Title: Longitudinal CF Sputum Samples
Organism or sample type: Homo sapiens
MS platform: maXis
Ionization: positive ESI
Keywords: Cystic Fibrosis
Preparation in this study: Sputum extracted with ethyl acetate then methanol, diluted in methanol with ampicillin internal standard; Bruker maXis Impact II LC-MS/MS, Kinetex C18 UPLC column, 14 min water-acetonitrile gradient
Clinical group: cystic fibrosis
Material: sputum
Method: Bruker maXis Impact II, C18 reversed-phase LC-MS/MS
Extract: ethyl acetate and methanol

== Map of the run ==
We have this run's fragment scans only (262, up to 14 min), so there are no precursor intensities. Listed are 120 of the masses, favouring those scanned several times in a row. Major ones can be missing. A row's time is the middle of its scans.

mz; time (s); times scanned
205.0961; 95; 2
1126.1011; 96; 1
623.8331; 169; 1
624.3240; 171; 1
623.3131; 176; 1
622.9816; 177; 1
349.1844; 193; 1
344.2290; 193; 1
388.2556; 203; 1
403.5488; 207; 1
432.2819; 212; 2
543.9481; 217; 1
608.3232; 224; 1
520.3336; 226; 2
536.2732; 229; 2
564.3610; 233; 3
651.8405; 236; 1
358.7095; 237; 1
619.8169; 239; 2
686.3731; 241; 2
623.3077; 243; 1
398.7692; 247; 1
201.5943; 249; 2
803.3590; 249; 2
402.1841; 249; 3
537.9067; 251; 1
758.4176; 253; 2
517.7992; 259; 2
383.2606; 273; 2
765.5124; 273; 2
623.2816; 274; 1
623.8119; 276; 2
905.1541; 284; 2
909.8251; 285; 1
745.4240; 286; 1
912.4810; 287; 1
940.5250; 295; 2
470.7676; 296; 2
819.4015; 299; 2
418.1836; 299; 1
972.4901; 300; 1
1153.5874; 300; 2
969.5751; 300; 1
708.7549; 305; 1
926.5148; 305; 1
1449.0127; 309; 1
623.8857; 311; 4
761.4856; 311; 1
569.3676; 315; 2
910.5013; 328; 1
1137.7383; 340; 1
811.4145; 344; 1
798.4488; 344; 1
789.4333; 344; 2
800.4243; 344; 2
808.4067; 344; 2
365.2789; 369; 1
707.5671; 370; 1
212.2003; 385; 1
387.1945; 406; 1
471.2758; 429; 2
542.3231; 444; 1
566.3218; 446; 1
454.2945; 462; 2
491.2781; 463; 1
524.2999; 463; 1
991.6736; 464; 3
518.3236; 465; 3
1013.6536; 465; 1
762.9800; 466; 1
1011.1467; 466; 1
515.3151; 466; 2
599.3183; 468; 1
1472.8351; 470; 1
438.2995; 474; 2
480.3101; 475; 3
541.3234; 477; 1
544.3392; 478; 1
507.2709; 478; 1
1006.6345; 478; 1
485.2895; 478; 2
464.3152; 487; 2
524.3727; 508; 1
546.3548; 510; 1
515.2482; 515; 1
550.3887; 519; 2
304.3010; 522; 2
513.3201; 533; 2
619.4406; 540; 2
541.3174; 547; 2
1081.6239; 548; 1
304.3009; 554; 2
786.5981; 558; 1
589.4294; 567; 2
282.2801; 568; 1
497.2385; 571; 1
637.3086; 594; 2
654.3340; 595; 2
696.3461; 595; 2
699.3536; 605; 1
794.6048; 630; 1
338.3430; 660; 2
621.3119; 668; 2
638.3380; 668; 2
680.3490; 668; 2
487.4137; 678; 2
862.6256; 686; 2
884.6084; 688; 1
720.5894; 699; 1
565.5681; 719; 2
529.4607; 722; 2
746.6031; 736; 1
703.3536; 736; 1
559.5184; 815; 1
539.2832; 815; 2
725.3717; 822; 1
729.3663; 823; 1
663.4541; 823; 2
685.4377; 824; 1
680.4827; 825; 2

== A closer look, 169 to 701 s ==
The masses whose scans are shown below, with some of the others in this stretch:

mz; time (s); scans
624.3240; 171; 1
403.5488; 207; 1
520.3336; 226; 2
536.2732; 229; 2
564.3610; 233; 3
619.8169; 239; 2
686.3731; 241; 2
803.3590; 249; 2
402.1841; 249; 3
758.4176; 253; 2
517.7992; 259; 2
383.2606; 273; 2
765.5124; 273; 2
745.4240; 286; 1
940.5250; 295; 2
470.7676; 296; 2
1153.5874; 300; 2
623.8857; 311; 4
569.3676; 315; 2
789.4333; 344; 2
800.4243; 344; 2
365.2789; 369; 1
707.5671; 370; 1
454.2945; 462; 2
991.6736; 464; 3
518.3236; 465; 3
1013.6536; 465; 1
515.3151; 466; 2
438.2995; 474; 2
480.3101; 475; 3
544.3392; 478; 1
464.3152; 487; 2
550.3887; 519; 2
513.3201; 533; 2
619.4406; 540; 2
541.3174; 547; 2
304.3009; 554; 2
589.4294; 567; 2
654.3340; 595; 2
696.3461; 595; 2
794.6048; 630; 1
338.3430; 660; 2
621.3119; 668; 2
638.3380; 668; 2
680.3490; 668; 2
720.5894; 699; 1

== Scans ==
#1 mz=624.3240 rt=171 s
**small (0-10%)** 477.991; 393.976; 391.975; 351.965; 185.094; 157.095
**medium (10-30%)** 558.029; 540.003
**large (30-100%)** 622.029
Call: Tentative composition C28H50NO14+. The call may need more than this one scan. Much of the strong signal is not assigned to this ion.

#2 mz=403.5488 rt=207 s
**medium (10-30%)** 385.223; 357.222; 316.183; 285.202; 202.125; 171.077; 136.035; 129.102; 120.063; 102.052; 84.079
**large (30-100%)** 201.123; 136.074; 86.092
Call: Low-mass fragments fit 129.102 C6H13N2O+.

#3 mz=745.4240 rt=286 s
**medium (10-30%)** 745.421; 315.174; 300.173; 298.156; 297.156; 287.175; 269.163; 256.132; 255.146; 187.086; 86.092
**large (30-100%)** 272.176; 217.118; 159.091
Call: Likely formula C36H56N8O9 ([M+H]+, ion C36H57N8O9+). A better scan would help confirm this. (p = 0.75).
Annotated peaks: 159.091 C10H11N2+ | 187.086 C11H11N2O+ | 256.132 C16H18NO2+ | 287.175 C17H23N2O2+ | 298.156 C19H22O3+• | 300.173 C22H22N+ | 745.421 C36H57N8O9+ (precursor)

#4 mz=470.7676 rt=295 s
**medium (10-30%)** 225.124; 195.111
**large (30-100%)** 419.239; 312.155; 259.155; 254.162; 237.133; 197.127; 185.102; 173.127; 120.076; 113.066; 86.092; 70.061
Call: Unassigned.

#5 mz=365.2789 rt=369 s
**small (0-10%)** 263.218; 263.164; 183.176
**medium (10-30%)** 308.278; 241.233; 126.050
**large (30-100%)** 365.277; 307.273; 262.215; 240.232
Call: [M+Na]+ of C19H38N2O3: Lauramidopropyl betaine, CCCCCCCCCCCC(=O)NCCC[N+](C)(C)CC(=O)[O-], or an isomer much like it. (p = 0.98). Likely class: Carboxylic acids and derivatives.
Annotated peaks: 240.232 C15H30NO+ | 262.215 C17H28NO+ | 307.273 C19H35N2O+ | 365.277 C19H38N2NaO3+ (precursor)
Ranked candidates for C19H38N2O3 [M+Na]+: Lauramidopropyl betaine, CCCCCCCCCCCC(=O)NCCC[N+](C)(C)CC(=O)[O-], p=48% | not listed, p=52%

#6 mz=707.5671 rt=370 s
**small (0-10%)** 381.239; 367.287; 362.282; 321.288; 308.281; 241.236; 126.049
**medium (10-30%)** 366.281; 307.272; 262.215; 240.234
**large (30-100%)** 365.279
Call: Elutes with scan 5, and together they fit one molecule, C19H38N2O3, as [M+Na]+ there and [2M+Na]+ here. The ion is then C38H76N4NaO6+.
Annotated peaks: 262.215 C17H28NO+

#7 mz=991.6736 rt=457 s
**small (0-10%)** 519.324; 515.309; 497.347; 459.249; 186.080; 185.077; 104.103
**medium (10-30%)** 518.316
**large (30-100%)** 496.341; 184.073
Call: Composition C48H101N2O14P2+; not identified further. (p = 0.98). Likely class: Glycerophospholipids.
Annotated peaks: 184.073 C5H15NO4P+ | 496.341 C31H46NO4+

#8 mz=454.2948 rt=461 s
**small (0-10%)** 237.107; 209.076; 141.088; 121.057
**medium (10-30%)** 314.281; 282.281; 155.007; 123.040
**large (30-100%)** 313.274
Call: lysophosphatidylethanolamine; LPE 16:0; C21H44NO7P; [M+H]+.
Annotated peaks: 313.274 C19H37O3+

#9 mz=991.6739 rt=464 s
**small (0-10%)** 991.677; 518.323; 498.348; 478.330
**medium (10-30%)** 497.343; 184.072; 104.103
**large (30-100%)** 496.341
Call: Composition C48H101N2O14P2+; not identified further. (p = 0.98). Likely class: Glycerophospholipids.
Annotated peaks: 184.072 C5H15NO4P+ | 478.330 C31H44NO3+ | 496.341 C31H46NO4+ | 991.677 C48H101N2O14P2+ (precursor)

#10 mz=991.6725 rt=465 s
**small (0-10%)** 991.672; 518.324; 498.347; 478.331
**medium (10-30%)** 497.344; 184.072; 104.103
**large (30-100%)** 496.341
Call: Composition C48H101N2O14P2+; not identified further. (p = 0.98).
Annotated peaks: 184.072 C5H15NO4P+ | 478.331 C31H44NO3+ | 496.341 C31H46NO4+ | 991.672 C48H101N2O14P2+ (precursor)

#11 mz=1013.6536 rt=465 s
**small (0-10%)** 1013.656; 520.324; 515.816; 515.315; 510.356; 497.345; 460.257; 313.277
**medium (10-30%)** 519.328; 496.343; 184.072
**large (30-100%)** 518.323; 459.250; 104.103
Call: Composition C48H100N2NaO14P2+; not identified further. (p = 0.99)

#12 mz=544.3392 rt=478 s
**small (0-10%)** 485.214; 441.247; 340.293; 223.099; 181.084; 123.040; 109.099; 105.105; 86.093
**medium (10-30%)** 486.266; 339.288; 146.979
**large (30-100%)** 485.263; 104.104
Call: Likely formula C26H52NO7P ([M+Na]+, ion C26H52NNaO7P+). (p = 0.96).
Annotated peaks: 339.288 C21H39O3+ | 485.263 C23H43NaO7P+ (C3H9N lost)

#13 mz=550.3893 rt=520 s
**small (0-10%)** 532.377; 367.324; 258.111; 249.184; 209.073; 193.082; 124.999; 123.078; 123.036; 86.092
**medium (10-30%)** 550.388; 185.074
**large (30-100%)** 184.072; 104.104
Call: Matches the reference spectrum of LPC 20:1: C28H56NO7P, ion [M+H]+. Double-bond position and branching are not determined.
Annotated peaks: 124.999 C2H6O4P+ | 184.072 C5H15NO4P+ | 550.388 C28H57NO7P+ (precursor)

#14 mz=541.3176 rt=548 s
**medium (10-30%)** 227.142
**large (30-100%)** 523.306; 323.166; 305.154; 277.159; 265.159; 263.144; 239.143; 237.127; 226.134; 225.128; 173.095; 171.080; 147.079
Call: Neutral formula C32H44O7 ([M+H]+); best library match Ciclesonide, SMILES CC(C)C(=O)OCC(=O)C12OC(C3CCCCC3)OC1CC1C3CC=C4CC(=O)C=CC4(C)C3C(O)CC12C.
Annotated peaks: 171.080 C12H11O+ | 173.095 C12H13O+ | 226.134 C16H18O+• | 227.142 C16H19O+ | 237.127 C17H17O+ | 239.143 C17H19O+ | 265.159 C19H21O+

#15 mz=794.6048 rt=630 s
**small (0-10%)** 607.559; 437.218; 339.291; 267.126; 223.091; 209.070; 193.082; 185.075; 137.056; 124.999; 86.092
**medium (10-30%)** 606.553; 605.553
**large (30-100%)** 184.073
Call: Lipid: PC O-38:5 (C46H84NO7P, [M+H]+).
Annotated peaks: 184.073 C5H15NO4P+ | 606.553 C35H77NO4P+

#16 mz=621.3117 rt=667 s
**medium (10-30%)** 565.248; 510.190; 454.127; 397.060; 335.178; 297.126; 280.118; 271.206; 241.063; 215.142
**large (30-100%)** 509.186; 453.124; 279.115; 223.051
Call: Likely formula C33H50O7P2 ([M+H]+, ion C33H51O7P2+). (p = 0.93).
Annotated peaks: 215.142 C15H19O+ | 223.051 C11H12O3P+ | 279.115 C22H15+ | 297.126 C22H17O+ | 335.178 C26H23+ | 397.060 C17H19O7P2+ | 565.248 C29H43O7P2+ (C4H8 lost)

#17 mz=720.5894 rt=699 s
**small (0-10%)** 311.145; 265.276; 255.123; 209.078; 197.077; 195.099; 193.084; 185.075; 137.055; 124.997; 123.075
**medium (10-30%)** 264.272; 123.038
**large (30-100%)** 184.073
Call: ether phosphatidylcholine; PC O-32:0; C40H82NO7P; [M+H]+.
Annotated peaks: 184.073 C5H15NO4P+

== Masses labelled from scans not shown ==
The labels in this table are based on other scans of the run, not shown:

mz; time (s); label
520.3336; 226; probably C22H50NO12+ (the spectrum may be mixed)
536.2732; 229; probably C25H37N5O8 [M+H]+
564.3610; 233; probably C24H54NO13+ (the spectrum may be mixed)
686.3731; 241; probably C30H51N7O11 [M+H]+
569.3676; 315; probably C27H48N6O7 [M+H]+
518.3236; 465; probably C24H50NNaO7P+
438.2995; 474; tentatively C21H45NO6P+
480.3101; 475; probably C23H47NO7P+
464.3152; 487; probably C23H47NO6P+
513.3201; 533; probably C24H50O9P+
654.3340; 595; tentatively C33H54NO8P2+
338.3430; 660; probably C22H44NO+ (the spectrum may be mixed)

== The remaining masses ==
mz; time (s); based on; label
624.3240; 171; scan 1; tentatively C28H50NO14+ (the spectrum may be mixed)
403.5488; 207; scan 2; unknown
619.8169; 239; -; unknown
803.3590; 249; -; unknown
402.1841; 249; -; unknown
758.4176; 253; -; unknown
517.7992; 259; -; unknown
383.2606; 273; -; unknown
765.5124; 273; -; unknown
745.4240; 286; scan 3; probably C36H56N8O9 [M+H]+
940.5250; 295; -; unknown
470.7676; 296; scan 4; unknown
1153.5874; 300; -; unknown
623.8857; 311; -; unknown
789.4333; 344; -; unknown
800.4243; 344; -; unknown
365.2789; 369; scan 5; Lauramidopropyl betaine or an isomer, C19H38N2O3 [M+Na]+, usually a lab contaminant
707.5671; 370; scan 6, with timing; probably [2M+Na]+ of the molecule that gives 365.2789 (Lauramidopropyl betaine or an isomer), usually a lab contaminant
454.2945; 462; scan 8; LPE 16:0, C21H44NO7P [M+H]+
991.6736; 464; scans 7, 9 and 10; C48H101N2O14P2+
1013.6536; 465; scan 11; C48H100N2NaO14P2+
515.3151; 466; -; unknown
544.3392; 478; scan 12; probably C26H52NO7P [M+Na]+
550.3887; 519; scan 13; putatively LPC 20:1, C28H56NO7P [M+H]+
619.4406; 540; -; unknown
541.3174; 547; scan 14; putatively Ciclesonide, C32H44O7 [M+H]+
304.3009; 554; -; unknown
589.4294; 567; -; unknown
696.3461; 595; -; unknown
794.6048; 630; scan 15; PC O-38:5, C46H84NO7P [M+H]+
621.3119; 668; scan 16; probably C33H50O7P2 [M+H]+
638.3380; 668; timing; probably [M+NH4]+ of the molecule that gives 621.3119 (C33H50O7P2)
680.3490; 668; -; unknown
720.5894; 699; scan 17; PC O-32:0, C40H82NO7P [M+H]+

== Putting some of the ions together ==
- At 369 s, 2 masses probably come from one molecule, Lauramidopropyl betaine or an isomer (C19H38N2O3), usually a lab contaminant: 365.2789 [M+Na]+ and 707.5671 [2M+Na]+.
- At 668 s, 2 masses probably come from one molecule, C33H50O7P2: 621.3119 [M+H]+ and 638.3380 [M+NH4]+.